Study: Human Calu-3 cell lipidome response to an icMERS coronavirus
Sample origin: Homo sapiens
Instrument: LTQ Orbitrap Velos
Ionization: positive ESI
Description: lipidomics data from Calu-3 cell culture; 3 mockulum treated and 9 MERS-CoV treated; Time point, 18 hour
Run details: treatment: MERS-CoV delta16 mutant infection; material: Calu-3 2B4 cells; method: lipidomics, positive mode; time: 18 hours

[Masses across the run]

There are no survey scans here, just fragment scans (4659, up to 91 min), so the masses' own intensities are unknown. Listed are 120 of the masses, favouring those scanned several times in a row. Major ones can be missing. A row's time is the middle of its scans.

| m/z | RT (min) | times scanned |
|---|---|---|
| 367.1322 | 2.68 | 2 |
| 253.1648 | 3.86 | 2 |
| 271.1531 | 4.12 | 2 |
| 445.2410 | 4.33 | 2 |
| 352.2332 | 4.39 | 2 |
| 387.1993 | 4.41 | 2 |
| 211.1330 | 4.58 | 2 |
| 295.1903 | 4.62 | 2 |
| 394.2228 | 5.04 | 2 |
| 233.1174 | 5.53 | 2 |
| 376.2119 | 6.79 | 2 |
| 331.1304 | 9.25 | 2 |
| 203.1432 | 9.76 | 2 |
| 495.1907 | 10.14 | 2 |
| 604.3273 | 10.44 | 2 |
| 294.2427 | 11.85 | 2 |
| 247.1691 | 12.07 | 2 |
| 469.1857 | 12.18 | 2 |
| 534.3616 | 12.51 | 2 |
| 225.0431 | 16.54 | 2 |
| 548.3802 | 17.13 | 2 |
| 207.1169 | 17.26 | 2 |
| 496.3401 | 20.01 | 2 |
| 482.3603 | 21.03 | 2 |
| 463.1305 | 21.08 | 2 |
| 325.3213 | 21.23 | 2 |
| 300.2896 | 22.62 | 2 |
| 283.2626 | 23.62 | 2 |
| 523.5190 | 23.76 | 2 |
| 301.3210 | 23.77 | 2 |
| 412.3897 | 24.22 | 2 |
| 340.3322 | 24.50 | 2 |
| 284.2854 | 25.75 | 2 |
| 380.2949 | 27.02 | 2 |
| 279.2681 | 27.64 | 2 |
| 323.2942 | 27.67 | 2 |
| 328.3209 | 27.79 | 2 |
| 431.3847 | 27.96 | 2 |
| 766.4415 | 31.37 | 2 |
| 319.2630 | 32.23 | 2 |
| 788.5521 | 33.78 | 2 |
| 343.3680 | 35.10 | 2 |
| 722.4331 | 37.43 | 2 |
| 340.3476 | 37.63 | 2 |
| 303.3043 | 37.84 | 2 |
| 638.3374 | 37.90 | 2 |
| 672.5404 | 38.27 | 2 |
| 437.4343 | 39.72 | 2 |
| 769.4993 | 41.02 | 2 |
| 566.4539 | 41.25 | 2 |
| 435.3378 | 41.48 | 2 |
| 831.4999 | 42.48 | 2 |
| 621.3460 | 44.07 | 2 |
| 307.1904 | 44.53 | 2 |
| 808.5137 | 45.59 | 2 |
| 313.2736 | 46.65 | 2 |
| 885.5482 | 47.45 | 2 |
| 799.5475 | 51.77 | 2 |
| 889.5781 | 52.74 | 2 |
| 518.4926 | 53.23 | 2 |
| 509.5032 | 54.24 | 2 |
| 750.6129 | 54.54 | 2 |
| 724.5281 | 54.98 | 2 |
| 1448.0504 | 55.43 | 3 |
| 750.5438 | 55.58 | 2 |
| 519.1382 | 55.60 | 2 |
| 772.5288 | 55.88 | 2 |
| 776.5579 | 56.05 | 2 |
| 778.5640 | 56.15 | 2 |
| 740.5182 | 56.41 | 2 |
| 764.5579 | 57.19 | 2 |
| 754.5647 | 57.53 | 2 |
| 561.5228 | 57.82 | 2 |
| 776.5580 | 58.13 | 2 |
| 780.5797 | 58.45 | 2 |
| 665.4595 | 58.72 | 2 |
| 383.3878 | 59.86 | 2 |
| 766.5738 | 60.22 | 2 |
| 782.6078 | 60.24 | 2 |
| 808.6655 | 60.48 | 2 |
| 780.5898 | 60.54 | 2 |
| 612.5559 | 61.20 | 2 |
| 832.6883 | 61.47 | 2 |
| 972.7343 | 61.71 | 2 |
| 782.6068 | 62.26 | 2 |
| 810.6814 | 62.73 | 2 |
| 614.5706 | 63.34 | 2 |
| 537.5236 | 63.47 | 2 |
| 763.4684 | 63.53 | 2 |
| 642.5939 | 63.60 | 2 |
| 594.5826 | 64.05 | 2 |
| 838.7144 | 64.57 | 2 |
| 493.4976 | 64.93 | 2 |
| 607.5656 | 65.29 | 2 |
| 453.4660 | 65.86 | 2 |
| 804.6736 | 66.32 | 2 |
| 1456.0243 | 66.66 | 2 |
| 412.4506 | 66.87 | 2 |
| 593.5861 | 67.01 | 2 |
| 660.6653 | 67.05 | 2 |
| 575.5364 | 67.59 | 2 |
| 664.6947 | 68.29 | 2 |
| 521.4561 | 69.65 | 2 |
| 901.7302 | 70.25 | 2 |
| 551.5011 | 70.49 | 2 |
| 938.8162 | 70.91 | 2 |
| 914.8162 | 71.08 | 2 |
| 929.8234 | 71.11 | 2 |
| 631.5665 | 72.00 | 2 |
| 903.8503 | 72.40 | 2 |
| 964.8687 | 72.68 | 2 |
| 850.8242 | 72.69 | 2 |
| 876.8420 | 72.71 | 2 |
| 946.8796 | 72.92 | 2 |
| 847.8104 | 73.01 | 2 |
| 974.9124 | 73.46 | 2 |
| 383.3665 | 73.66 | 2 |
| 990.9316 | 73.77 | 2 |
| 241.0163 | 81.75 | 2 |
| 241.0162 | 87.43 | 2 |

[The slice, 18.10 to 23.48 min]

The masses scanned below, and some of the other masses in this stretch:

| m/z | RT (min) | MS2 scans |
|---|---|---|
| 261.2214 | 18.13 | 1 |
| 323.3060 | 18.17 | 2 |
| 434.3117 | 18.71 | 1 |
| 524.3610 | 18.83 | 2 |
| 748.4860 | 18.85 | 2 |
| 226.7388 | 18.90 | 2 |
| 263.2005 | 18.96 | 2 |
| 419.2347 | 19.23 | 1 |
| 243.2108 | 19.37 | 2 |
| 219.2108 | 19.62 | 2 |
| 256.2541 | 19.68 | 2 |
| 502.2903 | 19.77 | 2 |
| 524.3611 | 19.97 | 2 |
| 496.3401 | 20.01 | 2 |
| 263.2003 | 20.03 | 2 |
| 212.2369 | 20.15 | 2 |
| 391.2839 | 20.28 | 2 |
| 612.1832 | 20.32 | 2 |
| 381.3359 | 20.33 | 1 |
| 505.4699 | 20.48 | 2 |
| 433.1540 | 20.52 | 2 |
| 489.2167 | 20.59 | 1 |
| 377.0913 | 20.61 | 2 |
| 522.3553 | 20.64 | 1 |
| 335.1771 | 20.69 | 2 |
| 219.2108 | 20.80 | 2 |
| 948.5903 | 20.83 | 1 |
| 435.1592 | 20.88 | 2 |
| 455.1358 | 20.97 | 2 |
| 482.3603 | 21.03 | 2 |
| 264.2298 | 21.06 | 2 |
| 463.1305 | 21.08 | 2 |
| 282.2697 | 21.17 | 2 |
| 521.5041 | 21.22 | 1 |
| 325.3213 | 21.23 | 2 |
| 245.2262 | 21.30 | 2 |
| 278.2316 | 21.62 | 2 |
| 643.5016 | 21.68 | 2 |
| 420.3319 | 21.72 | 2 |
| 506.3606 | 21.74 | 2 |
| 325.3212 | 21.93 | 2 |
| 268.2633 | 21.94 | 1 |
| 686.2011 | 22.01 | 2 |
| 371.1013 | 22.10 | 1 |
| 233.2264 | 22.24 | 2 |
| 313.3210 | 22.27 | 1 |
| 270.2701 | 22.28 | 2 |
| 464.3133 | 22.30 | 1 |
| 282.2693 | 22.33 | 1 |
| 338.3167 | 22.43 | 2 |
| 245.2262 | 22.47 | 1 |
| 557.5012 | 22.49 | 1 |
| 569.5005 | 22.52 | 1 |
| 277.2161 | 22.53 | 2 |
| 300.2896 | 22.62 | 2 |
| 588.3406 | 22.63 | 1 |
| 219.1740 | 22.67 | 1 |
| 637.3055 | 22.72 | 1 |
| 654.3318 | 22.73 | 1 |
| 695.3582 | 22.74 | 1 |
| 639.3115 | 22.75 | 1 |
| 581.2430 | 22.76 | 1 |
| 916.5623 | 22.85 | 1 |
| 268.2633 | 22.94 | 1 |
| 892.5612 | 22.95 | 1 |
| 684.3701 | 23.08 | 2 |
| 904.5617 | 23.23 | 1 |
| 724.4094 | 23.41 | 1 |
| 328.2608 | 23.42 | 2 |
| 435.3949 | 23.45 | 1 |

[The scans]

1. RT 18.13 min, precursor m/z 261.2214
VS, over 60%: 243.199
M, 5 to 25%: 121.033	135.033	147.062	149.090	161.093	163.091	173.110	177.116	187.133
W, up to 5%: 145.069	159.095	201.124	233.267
Best ion formula, uncertain: C18H29O+. This scan alone may not settle the call. Some main peaks are unassigned, so the spectrum may be mixed.

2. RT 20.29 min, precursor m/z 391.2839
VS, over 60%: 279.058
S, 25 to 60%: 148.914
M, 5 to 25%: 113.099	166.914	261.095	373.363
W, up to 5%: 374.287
Best ion formula, uncertain: C24H39O4+. Some main peaks are unassigned, so the spectrum may be mixed.

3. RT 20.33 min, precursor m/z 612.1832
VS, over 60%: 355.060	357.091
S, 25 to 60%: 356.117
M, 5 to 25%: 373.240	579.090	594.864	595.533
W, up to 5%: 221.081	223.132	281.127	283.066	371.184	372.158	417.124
Formula candidates: C27H35NO13P+, score 0.08. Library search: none.

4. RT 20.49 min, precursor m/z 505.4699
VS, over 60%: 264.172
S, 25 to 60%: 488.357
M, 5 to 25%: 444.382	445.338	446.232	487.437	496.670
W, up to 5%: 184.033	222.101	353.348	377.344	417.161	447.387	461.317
Best ion formula, uncertain: C30H62N2NaO2+. Another ion of the same compound would help confirm this.

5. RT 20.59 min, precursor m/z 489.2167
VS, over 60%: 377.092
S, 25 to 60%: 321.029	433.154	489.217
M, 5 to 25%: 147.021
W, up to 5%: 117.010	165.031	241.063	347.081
Neutral losses: C4H8 to 433.154. Formula candidates: C28H35NaO4P+, score 0.21. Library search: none.

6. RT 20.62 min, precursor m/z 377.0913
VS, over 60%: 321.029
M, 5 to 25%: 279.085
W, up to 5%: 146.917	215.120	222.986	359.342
Likely calcium adduct ion: CaC17H21O7+. This scan alone may not settle the call.

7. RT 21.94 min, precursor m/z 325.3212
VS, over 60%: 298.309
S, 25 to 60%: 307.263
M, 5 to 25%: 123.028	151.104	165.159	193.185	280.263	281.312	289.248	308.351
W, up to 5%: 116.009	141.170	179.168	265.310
Neutral losses: C2H7N to 280.263. Best ion formula, uncertain: C20H41N2O+. This scan alone may not settle the call.

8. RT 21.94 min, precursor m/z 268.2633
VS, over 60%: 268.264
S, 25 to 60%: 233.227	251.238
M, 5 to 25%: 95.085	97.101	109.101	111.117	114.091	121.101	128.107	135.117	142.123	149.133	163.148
Neutral losses: NH3 to 251.238, H2O + NH3 to 233.227. Fragment formulas: 251.238 C17H31O+, 233.227 C17H29+. Tentatively the lipid FA 17:1 amide (C17H33NO, [M+H]+).

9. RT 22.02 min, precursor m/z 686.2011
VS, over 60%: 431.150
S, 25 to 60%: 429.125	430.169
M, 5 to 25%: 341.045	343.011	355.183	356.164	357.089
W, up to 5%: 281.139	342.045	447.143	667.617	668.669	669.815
Reads as siloxane background ion. This scan alone may not settle the call.

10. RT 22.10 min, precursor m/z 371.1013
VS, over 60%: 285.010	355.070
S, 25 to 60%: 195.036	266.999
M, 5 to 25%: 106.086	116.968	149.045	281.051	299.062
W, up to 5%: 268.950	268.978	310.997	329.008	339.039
Reads as siloxane background ion.

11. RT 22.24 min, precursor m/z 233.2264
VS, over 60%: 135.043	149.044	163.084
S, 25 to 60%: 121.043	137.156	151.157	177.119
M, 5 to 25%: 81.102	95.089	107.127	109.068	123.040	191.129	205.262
Composition C17H29+; not identified further. This scan alone may not settle the call. Some main peaks are unassigned, so the spectrum may be mixed.

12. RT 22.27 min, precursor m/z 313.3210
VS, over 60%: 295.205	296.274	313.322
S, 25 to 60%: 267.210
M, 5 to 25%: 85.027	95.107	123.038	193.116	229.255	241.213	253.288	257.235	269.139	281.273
Composition C19H41N2O+; not identified further. This scan alone may not settle the call. Some main peaks are unassigned, so the spectrum may be mixed.

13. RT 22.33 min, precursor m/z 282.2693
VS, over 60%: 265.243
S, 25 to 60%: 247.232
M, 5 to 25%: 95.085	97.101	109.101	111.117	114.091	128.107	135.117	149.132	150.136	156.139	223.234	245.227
Neutral losses: NH3 to 265.243, H2O + NH3 to 247.232. No formula scored well. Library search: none.

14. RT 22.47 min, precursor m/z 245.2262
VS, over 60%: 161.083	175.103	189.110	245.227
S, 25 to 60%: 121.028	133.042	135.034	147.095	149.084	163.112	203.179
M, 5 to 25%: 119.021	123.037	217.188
Neutral losses: C3H6 to 203.179. Best ion formula, uncertain: C18H29+. Another ion of the same compound would help confirm this. Some main peaks are unassigned, so the spectrum may be mixed.

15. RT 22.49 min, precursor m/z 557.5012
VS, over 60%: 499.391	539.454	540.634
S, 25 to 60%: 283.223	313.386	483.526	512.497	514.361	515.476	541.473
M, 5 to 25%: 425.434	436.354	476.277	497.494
Composition C34H66N2NaO2+; not identified further. Another ion of the same compound would help confirm this. Some main peaks are unassigned, so the spectrum may be mixed.

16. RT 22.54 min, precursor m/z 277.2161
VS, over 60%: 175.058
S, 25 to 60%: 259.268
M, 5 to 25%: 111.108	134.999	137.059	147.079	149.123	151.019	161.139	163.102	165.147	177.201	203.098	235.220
Composition C18H29O2+; not identified further. This scan alone may not settle the call. Some main peaks are unassigned, so the spectrum may be mixed.

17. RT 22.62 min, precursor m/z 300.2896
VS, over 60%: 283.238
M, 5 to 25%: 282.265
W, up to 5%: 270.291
Composition C18H38NO2+; not identified further. Some main peaks are unassigned, so the spectrum may be mixed.

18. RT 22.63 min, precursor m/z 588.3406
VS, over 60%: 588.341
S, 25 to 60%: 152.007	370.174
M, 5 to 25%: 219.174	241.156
[M+Na]+ of C33H47N3O5, probably CC(C)(C)c1cc(Cn2c(=O)[nH]c(=O)n(Cc3cc(C(C)(C)C)c(O)c(C(C)(C)C)c3)c2=O)cc(C(C)(C)C)c1O.
Possible structures for C33H47N3O5 [M+Na]+ (probability): CC(C)(C)c1cc(Cn2c(=O)[nH]c(=O)n(Cc3cc(C(C)(C)C)c(O)c(C(C)(C)C)c3)c2=O)cc(C(C)(C)C)c1O 0.75; something else 0.25

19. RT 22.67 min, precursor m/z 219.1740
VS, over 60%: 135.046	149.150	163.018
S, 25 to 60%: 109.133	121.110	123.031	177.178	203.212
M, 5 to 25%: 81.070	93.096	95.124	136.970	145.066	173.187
Best ion formula, uncertain: C15H23O+. This scan alone may not settle the call. Some main peaks are unassigned, so the spectrum may be mixed.

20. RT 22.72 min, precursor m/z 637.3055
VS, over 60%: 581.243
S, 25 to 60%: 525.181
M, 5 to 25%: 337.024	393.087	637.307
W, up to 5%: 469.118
Neutral losses: C4H8 to 581.243. Best ion formula, uncertain: C33H51O8P2+. Another ion of the same compound would help confirm this.

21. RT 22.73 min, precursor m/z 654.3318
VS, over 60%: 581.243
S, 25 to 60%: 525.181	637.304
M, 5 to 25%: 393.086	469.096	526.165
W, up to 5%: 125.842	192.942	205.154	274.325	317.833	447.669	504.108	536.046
Neutral losses: NH3 to 637.304. Best ion formula, uncertain: C33H54NO8P2+.
Possible structures for C33H50O8P2 [M+NH4]+ (probability): CC(C)(C)c1ccc(OP2(=O)OCC3(CO2)COP(=O)(Oc2ccc(C(C)(C)C)cc2C(C)(C)C)OC3)c(C(C)(C)C)c1 0.33; something else 0.67

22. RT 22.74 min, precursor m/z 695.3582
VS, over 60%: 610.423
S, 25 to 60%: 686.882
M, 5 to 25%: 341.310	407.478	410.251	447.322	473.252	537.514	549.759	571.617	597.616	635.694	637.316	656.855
Best ion formula, uncertain: C35H57N2O8P2+. Another ion of the same compound would help confirm this. Some main peaks are unassigned, so the spectrum may be mixed.

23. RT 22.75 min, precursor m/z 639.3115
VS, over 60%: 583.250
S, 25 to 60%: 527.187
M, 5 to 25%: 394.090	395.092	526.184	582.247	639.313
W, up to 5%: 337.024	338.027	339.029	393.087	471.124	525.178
Neutral losses: C4H8 to 583.250. Formula candidates: C31H47N2O12+, score 0.14. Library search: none.

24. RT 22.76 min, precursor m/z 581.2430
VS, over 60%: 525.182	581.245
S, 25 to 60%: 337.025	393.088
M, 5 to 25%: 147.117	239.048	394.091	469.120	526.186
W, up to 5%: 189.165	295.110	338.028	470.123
Neutral losses: C4H8 to 525.182. By mass alone: 147.117 C11H15+. No formula scored well. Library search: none.

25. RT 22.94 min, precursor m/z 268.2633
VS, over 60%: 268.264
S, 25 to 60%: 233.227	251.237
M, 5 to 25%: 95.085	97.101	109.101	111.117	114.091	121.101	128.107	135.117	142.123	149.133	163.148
Neutral losses: NH3 to 251.237, H2O + NH3 to 233.227. Tentatively the lipid FA 17:1 amide (C17H33NO, [M+H]+).

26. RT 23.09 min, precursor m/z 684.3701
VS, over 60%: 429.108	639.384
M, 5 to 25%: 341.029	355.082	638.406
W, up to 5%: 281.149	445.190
Reads as siloxane background ion. This scan alone may not settle the call.

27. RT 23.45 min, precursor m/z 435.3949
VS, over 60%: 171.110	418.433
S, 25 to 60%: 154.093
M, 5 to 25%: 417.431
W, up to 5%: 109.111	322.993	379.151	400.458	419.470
Composition C27H51N2O2+; not identified further. This scan alone may not settle the call. Some main peaks are unassigned, so the spectrum may be mixed.

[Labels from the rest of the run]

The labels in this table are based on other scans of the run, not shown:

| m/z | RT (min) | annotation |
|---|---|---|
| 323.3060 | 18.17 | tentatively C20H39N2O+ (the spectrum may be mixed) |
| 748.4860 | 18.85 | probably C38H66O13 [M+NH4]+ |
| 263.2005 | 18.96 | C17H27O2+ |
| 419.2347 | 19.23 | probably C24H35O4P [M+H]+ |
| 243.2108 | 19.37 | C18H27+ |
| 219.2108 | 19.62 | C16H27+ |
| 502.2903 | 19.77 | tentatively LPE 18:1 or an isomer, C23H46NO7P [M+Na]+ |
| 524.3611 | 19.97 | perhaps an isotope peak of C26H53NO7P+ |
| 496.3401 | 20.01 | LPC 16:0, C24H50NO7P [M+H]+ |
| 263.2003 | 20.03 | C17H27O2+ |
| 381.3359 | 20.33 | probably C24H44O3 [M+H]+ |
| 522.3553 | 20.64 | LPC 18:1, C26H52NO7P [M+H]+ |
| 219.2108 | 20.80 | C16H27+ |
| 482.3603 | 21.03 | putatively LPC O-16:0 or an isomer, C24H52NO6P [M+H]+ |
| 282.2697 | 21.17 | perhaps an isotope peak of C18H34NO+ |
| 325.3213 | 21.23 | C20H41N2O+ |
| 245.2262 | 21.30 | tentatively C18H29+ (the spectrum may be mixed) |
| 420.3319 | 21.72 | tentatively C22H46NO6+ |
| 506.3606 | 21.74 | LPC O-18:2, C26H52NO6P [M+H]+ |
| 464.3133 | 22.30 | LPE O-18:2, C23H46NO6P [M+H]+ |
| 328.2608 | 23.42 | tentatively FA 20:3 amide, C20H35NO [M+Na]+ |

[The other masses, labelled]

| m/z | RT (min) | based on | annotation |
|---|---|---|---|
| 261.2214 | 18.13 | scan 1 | tentatively C18H29O+ (the spectrum may be mixed) |
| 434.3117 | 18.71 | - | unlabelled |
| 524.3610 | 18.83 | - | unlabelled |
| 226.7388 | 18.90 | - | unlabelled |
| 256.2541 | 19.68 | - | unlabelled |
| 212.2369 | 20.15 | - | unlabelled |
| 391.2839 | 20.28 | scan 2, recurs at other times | tentatively C24H39O4+ (the spectrum may be mixed) (perhaps background, or a peak's tail) |
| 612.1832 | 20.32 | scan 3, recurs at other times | unlabelled (perhaps background, or a peak's tail) |
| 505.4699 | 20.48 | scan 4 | tentatively C30H62N2NaO2+ |
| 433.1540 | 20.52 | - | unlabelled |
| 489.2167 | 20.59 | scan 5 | unlabelled |
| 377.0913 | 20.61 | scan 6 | probably a calcium adduct ion |
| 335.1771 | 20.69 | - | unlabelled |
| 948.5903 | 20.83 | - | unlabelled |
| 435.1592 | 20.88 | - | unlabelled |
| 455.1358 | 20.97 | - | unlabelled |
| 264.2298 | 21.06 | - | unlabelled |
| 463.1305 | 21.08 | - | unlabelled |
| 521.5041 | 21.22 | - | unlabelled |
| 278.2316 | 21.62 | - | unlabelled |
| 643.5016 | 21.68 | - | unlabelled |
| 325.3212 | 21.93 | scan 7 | tentatively C20H41N2O+ |
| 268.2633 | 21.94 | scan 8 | tentatively FA 17:1 amide, C17H33NO [M+H]+, usually a lab contaminant |
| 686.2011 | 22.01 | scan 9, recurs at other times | probably a siloxane background ion (perhaps background, or a peak's tail) |
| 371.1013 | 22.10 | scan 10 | probably a siloxane background ion |
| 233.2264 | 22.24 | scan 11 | probably C17H29+ (the spectrum may be mixed) |
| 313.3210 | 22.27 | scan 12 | probably C19H41N2O+ (the spectrum may be mixed) |
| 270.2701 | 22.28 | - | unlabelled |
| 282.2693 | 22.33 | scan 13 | unlabelled |
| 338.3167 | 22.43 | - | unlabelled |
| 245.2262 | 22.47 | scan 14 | tentatively C18H29+ (the spectrum may be mixed) |
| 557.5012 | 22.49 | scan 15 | probably C34H66N2NaO2+ (the spectrum may be mixed) |
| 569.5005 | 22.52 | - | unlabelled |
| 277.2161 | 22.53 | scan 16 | probably C18H29O2+ (the spectrum may be mixed) |
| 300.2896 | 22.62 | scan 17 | probably C18H38NO2+ (the spectrum may be mixed) |
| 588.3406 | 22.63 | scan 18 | likely CC(C)(C)c1cc(Cn2c(=O)[nH]c(=O)n(Cc3cc(C(C)(C)C)c(O)c(C(C)(C)C)c3)c2=O)cc(C(C)(C)C)c1O, C33H47N3O5 [M+Na]+, usually a lab contaminant |
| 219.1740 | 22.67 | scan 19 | tentatively C15H23O+ (the spectrum may be mixed) |
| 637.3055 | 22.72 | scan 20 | tentatively C33H51O8P2+ |
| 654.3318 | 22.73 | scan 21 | tentatively C33H54NO8P2+ |
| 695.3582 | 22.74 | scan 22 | tentatively C35H57N2O8P2+ (the spectrum may be mixed) |
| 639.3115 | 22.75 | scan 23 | unlabelled |
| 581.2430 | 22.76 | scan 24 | unlabelled |
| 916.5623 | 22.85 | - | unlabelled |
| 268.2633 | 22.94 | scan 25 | tentatively FA 17:1 amide, C17H33NO [M+H]+, usually a lab contaminant |
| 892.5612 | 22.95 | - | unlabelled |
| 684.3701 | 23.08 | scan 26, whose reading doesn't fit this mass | unlabelled |
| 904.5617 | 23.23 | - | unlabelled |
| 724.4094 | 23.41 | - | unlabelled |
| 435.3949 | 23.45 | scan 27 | probably C27H51N2O2+ (the spectrum may be mixed) |